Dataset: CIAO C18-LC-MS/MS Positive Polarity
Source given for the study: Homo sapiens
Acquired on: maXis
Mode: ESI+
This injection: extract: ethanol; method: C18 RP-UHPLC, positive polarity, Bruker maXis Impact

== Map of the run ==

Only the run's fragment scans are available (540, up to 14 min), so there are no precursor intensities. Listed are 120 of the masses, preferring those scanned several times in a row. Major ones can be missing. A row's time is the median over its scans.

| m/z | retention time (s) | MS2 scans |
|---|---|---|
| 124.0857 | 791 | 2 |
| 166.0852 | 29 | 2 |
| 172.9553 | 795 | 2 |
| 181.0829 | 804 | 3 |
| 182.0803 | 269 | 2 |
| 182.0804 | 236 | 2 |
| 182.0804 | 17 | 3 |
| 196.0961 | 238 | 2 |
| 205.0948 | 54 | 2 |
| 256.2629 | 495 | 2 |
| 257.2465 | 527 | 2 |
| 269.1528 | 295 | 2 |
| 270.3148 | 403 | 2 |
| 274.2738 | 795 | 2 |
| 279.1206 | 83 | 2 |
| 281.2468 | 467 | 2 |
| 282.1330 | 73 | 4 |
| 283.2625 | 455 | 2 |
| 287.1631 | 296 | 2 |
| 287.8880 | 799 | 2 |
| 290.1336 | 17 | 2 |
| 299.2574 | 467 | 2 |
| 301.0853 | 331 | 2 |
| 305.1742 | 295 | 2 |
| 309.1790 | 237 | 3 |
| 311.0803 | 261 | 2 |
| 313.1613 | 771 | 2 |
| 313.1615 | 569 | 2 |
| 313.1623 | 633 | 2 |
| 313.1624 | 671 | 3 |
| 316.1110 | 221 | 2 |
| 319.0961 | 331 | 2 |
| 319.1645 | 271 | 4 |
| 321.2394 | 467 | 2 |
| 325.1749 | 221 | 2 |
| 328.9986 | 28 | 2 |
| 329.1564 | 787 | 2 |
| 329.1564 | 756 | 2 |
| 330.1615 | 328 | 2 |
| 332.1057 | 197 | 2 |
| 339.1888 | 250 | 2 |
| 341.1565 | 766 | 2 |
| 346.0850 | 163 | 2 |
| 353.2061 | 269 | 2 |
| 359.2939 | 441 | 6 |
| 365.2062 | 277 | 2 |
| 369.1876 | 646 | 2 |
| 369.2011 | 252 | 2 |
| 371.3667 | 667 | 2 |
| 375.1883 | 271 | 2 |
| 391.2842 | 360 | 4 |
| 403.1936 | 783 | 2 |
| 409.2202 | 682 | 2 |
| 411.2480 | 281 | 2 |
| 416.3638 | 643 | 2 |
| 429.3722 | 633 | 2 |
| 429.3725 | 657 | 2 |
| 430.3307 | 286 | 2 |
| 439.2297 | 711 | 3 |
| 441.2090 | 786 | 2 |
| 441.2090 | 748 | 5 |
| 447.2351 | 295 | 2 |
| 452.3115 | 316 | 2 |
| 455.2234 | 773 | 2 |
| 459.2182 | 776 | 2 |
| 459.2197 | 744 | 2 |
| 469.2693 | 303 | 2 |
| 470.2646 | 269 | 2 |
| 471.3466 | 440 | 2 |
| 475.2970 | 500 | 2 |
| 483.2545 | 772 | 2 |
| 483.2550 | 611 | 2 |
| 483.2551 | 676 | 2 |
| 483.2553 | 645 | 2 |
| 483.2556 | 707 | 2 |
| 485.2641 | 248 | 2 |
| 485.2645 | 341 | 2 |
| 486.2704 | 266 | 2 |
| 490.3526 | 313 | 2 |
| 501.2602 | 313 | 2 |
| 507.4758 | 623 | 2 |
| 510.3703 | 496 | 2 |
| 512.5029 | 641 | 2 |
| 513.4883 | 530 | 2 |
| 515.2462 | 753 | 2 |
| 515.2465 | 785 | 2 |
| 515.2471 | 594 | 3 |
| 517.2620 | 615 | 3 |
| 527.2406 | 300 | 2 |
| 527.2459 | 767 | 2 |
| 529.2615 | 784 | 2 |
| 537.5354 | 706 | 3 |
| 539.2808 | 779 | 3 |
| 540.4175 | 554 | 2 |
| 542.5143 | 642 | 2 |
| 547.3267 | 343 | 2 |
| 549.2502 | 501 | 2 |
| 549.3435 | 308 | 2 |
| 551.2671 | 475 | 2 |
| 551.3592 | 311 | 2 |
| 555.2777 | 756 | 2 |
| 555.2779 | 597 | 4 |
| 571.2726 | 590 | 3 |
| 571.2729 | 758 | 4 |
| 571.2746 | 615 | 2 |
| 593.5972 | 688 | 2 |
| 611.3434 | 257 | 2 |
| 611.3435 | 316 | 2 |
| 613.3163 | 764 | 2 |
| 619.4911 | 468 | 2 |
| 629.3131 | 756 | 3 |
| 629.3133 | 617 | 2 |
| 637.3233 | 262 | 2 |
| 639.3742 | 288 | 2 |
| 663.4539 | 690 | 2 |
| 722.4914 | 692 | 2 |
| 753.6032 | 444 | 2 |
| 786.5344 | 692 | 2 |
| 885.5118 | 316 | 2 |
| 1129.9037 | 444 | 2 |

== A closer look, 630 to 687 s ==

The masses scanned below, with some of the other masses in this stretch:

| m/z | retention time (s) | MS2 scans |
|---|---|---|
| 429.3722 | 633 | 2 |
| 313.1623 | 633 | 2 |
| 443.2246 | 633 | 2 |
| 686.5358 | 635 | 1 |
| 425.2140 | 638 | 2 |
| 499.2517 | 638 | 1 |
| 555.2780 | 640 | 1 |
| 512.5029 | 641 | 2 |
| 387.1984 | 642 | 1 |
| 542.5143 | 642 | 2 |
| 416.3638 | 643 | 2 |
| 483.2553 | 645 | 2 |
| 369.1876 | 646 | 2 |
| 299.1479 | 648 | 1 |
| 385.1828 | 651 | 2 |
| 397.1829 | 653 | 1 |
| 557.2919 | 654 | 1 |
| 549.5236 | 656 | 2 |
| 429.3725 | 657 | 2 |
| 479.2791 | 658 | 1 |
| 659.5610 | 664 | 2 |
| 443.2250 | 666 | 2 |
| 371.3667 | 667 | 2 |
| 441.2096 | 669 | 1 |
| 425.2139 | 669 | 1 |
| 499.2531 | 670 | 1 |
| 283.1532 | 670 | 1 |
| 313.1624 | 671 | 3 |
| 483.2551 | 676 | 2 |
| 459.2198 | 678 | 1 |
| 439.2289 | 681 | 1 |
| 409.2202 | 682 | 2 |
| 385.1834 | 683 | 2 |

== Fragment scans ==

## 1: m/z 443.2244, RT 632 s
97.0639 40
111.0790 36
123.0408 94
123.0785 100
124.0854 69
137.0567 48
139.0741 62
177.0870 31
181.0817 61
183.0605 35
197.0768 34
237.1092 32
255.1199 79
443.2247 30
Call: Best ion formula, uncertain: C20H36NaO9+. A better scan would help confirm this.
Fragment ions: m/z 97.0639 C6H9O+; m/z 111.0790 C7H11O+; m/z 139.0741 C8H11O2+; m/z 177.0870 C9H14NaO2+; m/z 183.0605 C7H12NaO4+; m/z 443.2247 C20H36NaO9+ (precursor)

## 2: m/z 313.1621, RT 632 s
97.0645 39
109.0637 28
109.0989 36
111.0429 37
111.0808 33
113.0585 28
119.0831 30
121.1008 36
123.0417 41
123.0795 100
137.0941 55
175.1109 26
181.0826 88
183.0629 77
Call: Best ion formula, uncertain: C14H26NaO6+. This ion alone may not settle the call.
Fragment ions: m/z 97.0645 C6H9O+; m/z 109.0637 C7H9O+; m/z 111.0429 C6H7O2+; m/z 113.0585 C6H9O2+; m/z 121.1008 C9H13+; m/z 137.0941 C9H13O+; m/z 175.1109 C12H15O+

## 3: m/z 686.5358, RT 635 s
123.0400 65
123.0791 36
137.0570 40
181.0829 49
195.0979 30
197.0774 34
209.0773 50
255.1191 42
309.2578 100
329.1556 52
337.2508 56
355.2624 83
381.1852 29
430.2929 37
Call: No confident formula. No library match.

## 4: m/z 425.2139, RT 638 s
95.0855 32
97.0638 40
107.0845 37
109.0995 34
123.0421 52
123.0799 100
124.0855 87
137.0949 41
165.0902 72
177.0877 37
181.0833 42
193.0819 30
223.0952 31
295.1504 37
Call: Likely formula C20H34O8 ([M+Na]+, ion C20H34NaO8+). A better scan would help confirm this.
Fragment ions: m/z 95.0855 C7H11+; m/z 97.0638 C6H9O+; m/z 107.0845 C8H11+; m/z 109.0995 C8H13+; m/z 137.0949 C9H13O+; m/z 165.0902 C10H13O2+; m/z 177.0877 C9H14NaO2+; m/z 193.0819 C9H14NaO3+; m/z 223.0952 C12H15O4+; m/z 295.1504 C14H24NaO5+

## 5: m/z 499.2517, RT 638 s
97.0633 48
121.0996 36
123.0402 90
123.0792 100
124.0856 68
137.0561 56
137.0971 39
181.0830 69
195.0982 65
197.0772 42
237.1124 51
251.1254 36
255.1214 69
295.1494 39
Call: Best ion formula, uncertain: C23H40NaO10+.
Fragment ions: m/z 97.0633 C6H9O+; m/z 121.0996 C9H13+; m/z 195.0982 C9H16NaO3+; m/z 251.1254 C14H19O4+; m/z 295.1494 C14H24NaO5+

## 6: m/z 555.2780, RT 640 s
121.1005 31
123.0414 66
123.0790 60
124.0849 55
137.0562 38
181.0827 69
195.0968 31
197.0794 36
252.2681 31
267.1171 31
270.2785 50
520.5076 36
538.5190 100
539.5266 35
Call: Small ions: 121.1005 C9H13+. No confident formula. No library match.

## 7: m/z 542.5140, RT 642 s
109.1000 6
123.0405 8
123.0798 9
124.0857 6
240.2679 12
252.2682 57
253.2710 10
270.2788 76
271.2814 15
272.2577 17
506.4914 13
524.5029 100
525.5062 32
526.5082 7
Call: Composition C33H68NO4+; not identified further. A better scan would help confirm this.

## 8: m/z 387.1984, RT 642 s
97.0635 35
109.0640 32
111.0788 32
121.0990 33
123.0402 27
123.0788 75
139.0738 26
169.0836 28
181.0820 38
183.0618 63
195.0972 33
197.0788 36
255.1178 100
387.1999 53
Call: Small ions: 109.0640 C7H9O+. No confident formula. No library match.

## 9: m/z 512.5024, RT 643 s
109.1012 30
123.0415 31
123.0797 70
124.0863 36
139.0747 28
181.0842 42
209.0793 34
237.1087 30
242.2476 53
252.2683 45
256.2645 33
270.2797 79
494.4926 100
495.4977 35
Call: Best ion formula, uncertain: C32H66NO3+.

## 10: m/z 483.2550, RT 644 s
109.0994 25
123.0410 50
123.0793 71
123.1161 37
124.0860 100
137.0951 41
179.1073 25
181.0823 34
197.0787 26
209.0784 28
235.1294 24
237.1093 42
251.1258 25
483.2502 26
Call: Small ions: 137.0951 C9H13O+, 124.0860 C6H10N3+, 123.1161 C9H15+. Tentative formulas, best first: C21H35N6O7+ 0.18. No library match.

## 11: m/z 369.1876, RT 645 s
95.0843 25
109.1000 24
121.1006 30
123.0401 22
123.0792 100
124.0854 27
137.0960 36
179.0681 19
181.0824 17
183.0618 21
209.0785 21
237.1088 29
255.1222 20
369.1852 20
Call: Likely formula C17H30O7 ([M+Na]+, ion C17H30NaO7+). A better scan would help confirm this.
Fragment ions: m/z 95.0843 C7H11+; m/z 109.1000 C8H13+; m/z 121.1006 C9H13+; m/z 137.0960 C9H13O+; m/z 179.0681 C10H11O3+; m/z 183.0618 C7H12NaO4+; m/z 369.1852 C17H30NaO7+ (precursor)

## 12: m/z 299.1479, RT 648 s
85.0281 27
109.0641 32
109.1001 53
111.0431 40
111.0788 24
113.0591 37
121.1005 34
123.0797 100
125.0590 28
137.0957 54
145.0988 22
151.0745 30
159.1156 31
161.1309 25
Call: Best ion formula, uncertain: C15H23O6+.
Fragment ions: m/z 85.0281 C4H5O2+; m/z 109.0641 C7H9O+; m/z 109.1001 C8H13+; m/z 111.0431 C6H7O2+; m/z 111.0788 C7H11O+; m/z 113.0591 C6H9O2+; m/z 121.1005 C9H13+; m/z 125.0590 C7H9O2+; m/z 137.0957 C9H13O+; m/z 151.0745 C9H11O2+; m/z 159.1156 C12H15+; m/z 161.1309 C12H17+

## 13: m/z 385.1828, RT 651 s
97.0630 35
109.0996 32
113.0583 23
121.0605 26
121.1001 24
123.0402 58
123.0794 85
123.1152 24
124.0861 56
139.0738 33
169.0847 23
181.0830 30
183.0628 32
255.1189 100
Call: Small ions: 124.0861 C6H10N3+, 121.1001 C9H13+. No confident formula. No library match.

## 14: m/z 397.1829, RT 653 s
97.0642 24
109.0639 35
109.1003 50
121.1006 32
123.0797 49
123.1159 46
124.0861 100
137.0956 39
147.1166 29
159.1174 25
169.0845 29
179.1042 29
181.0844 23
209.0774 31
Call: Small ions: 137.0956 C9H13O+, 124.0861 C6H10N3+, 123.1159 C9H15+, 121.1006 C9H13+, 109.1003 C8H13+, 109.0639 C7H9O+, 97.0642 C6H9O+. No confident formula. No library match.

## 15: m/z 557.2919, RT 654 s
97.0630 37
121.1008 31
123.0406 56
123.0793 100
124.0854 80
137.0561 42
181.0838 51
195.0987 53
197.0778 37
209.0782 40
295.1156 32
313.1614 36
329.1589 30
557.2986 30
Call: Small ions: 124.0854 C6H10N3+, 121.1008 C9H13+. No confident formula. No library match.

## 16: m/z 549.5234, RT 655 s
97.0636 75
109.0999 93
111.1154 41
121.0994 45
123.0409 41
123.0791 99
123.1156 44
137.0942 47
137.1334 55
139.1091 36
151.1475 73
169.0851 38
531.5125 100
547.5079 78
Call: Small ions: 169.0851 C9H13O3+, 151.1475 C11H19+, 123.1156 C9H15+, 111.1154 C8H15+, 109.0999 C8H13+. No confident formula. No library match.

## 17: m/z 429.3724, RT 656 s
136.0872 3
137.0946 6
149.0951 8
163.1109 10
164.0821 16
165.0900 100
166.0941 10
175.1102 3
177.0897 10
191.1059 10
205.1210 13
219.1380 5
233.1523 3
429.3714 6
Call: Likely formula C29H48O2 ([M+H]+, ion C29H49O2+).
Fragment ions: m/z 137.0946 C9H13O+; m/z 149.0951 C10H13O+; m/z 163.1109 C11H15O+; m/z 164.0821 C10H12O2+•; m/z 165.0900 C10H13O2+; m/z 177.0897 C11H13O2+; m/z 191.1059 C12H15O2+; m/z 205.1210 C13H17O2+; m/z 429.3714 C29H49O2+ (precursor)

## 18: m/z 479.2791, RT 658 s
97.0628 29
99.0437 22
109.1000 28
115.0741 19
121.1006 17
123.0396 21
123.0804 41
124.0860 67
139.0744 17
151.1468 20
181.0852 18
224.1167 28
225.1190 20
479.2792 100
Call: Small ions: 151.1468 C11H19+, 124.0860 C6H10N3+, 121.1006 C9H13+, 109.1000 C8H13+, 99.0437 C5H7O2+. No confident formula. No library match.

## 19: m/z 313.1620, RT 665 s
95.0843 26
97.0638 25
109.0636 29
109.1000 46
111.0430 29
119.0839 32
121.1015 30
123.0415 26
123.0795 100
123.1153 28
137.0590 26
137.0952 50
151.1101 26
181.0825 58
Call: Best ion formula, uncertain: C14H26NaO6+. This ion alone may not settle the call.
Fragment ions: m/z 95.0843 C7H11+; m/z 97.0638 C6H9O+; m/z 109.0636 C7H9O+; m/z 109.1000 C8H13+; m/z 111.0430 C6H7O2+; m/z 119.0839 C9H11+; m/z 123.1153 C9H15+; m/z 137.0952 C9H13O+; m/z 151.1101 C10H15O+

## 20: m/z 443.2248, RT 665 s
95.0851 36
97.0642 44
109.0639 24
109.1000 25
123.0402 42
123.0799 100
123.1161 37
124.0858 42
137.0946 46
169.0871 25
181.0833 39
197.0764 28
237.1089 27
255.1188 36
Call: Best ion formula, uncertain: C20H36NaO9+. A better scan would help confirm this.
Fragment ions: m/z 95.0851 C7H11+; m/z 97.0642 C6H9O+; m/z 109.0639 C7H9O+; m/z 109.1000 C8H13+; m/z 123.1161 C9H15+; m/z 137.0946 C9H13O+

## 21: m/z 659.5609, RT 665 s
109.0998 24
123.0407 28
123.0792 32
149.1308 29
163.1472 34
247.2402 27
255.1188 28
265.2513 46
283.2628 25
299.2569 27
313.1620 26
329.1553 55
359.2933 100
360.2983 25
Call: Best ion formula, uncertain: C42H75O5+.

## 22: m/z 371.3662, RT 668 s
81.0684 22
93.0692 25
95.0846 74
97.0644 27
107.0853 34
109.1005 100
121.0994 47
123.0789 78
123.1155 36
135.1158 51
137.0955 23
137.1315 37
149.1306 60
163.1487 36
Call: Composition C27H47+; not identified further. Likely class: Steroids and steroid derivatives. A better scan would help confirm this.
Fragment ions: m/z 81.0684 C6H9+; m/z 93.0692 C7H9+; m/z 95.0846 C7H11+; m/z 107.0853 C8H11+; m/z 109.1005 C8H13+; m/z 121.0994 C9H13+; m/z 123.1155 C9H15+; m/z 135.1158 C10H15+; m/z 137.1315 C10H17+; m/z 149.1306 C11H17+

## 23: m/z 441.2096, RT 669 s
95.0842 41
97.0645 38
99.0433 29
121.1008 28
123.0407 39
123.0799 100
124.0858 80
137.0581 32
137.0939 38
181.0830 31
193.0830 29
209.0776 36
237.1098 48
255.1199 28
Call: Likely formula C20H34O9 ([M+Na]+, ion C20H34NaO9+). A better scan would help confirm this.
Fragment ions: m/z 95.0842 C7H11+; m/z 97.0645 C6H9O+; m/z 99.0433 C5H7O2+; m/z 121.1008 C9H13+; m/z 193.0830 C9H14NaO3+

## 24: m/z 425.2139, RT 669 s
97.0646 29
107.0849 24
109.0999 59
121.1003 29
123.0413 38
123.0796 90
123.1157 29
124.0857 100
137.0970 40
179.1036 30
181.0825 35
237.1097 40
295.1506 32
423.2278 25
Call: Likely formula C20H34O8 ([M+Na]+, ion C20H34NaO8+). A better scan would help confirm this.
Fragment ions: m/z 97.0646 C6H9O+; m/z 107.0849 C8H11+; m/z 109.0999 C8H13+; m/z 121.1003 C9H13+; m/z 123.1157 C9H15+; m/z 179.1036 C9H16NaO2+; m/z 295.1506 C16H23O5+

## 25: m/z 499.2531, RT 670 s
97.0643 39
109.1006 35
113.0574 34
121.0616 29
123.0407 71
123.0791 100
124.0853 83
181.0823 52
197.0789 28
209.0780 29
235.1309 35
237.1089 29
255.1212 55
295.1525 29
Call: Best ion formula, uncertain: C23H40NaO10+.
Fragment ions: m/z 97.0643 C6H9O+; m/z 109.1006 C8H13+; m/z 113.0574 C4H10NaO2+; m/z 121.0616 C6H10NaO+; m/z 235.1309 C14H19O3+; m/z 295.1525 C16H23O5+

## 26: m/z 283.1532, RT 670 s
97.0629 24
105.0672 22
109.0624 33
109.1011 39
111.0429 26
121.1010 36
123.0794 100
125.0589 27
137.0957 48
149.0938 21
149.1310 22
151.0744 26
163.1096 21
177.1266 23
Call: [M+H]+ of C15H22O5, probably artemisinin, CC1CCC2C(C)C(=O)OC3OC4(C)CCC1C32OO4.
Fragment ions: m/z 109.1011 C8H13+; m/z 111.0429 C6H7O2+; m/z 121.1010 C9H13+; m/z 125.0589 C7H9O2+; m/z 137.0957 C9H13O+; m/z 149.1310 C11H17+; m/z 151.0744 C9H11O2+; m/z 163.1096 C11H15O+; m/z 177.1266 C12H17O+
Structure candidates for C15H22O5 [M+H]+, most likely first: artemisinin, CC1CCC2C(C)C(=O)OC3OC4(C)CCC1C32OO4: 71%; CC1CCC2CC(=O)OC3(C)OC4(C)CCC1C23OO4: 5%; CC1CCC23OOC(C)(O2)C2OC3(C1)C(C)C(=O)C2C: 4%; CC1COC2OC3(C)CCC4C(C)C(=O)CC1C24OO3: 3%; not listed: 17%

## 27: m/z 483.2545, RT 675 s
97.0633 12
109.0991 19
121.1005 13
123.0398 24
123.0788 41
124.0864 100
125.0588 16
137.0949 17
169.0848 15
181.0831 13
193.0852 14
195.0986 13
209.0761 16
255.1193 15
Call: Small ions: 137.0949 C9H13O+, 125.0588 C7H9O2+, 121.1005 C9H13+. No confident formula. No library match.

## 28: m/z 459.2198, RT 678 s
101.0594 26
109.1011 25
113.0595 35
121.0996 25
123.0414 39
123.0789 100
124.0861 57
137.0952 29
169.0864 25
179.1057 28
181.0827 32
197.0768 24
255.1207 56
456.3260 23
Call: Best ion formula, uncertain: C20H36NaO10+. This ion alone may not settle the call.
Fragment ions: m/z 101.0594 C5H9O2+; m/z 109.1011 C8H13+; m/z 113.0595 C6H9O2+; m/z 121.0996 C9H13+; m/z 137.0952 C9H13O+; m/z 179.1057 C11H15O2+

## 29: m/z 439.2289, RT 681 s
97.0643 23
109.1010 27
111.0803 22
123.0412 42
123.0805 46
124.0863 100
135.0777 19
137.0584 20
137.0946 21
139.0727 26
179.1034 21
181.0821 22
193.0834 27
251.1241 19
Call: Small ions: 124.0863 C6H10N3+, 97.0643 C6H9O+. No confident formula. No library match.

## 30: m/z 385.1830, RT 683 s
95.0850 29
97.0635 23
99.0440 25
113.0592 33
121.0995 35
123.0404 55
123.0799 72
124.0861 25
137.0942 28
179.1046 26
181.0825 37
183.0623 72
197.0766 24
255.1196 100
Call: Small ions: 113.0592 C6H9O2+, 99.0440 C5H7O2+, 95.0850 C7H11+. No confident formula. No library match.

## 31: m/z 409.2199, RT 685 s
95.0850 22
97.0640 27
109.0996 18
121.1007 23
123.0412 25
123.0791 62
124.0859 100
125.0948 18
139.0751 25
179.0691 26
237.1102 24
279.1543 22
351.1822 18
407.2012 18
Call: Small ions: 125.0948 C8H13O+, 124.0859 C6H10N3+, 121.1007 C9H13+, 97.0640 C6H9O+, 95.0850 C7H11+. No confident formula. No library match.

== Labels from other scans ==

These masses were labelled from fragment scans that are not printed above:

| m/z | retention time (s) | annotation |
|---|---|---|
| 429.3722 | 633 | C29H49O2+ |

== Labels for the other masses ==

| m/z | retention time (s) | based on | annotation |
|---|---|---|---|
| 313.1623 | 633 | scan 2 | tentatively C14H26NaO6+ |
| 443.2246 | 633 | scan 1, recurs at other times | tentatively C20H36NaO9+ (perhaps background, or a peak's tail) |
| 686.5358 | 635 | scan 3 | unlabelled |
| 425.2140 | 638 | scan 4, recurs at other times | probably C20H34O8 [M+Na]+ (perhaps background, or a peak's tail) |
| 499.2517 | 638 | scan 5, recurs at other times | tentatively C23H40NaO10+ (perhaps background, or a peak's tail) |
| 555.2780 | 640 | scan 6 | unlabelled |
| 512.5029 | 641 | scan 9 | tentatively C32H66NO3+ |
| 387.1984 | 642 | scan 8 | unlabelled |
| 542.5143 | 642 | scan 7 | probably C33H68NO4+ |
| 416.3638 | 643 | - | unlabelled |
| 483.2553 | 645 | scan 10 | unlabelled |
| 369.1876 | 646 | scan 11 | probably C17H30O7 [M+Na]+ |
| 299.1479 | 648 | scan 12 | tentatively C15H23O6+ |
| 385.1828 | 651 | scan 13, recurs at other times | unlabelled (perhaps background, or a peak's tail) |
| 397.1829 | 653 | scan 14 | unlabelled |
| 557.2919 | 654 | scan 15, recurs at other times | unlabelled (perhaps background, or a peak's tail) |
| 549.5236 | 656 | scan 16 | unlabelled |
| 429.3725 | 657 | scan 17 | probably C29H48O2 [M+H]+ |
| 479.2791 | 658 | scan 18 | unlabelled |
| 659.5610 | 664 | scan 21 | tentatively C42H75O5+ |
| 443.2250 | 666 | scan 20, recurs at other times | tentatively C20H36NaO9+ (perhaps background, or a peak's tail) |
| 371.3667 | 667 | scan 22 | probably C27H47+ |
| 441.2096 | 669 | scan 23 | probably C20H34O9 [M+Na]+ |
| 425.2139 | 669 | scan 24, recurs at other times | probably C20H34O8 [M+Na]+ (perhaps background, or a peak's tail) |
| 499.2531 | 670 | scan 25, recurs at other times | tentatively C23H40NaO10+ (perhaps background, or a peak's tail) |
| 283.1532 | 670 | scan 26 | likely artemisinin, C15H22O5 [M+H]+ |
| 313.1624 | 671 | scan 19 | tentatively C14H26NaO6+ |
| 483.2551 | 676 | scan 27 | unlabelled |
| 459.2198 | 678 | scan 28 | tentatively C20H36NaO10+ |
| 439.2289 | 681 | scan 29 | unlabelled |
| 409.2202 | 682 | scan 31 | unlabelled |
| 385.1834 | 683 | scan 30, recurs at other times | unlabelled (perhaps background, or a peak's tail) |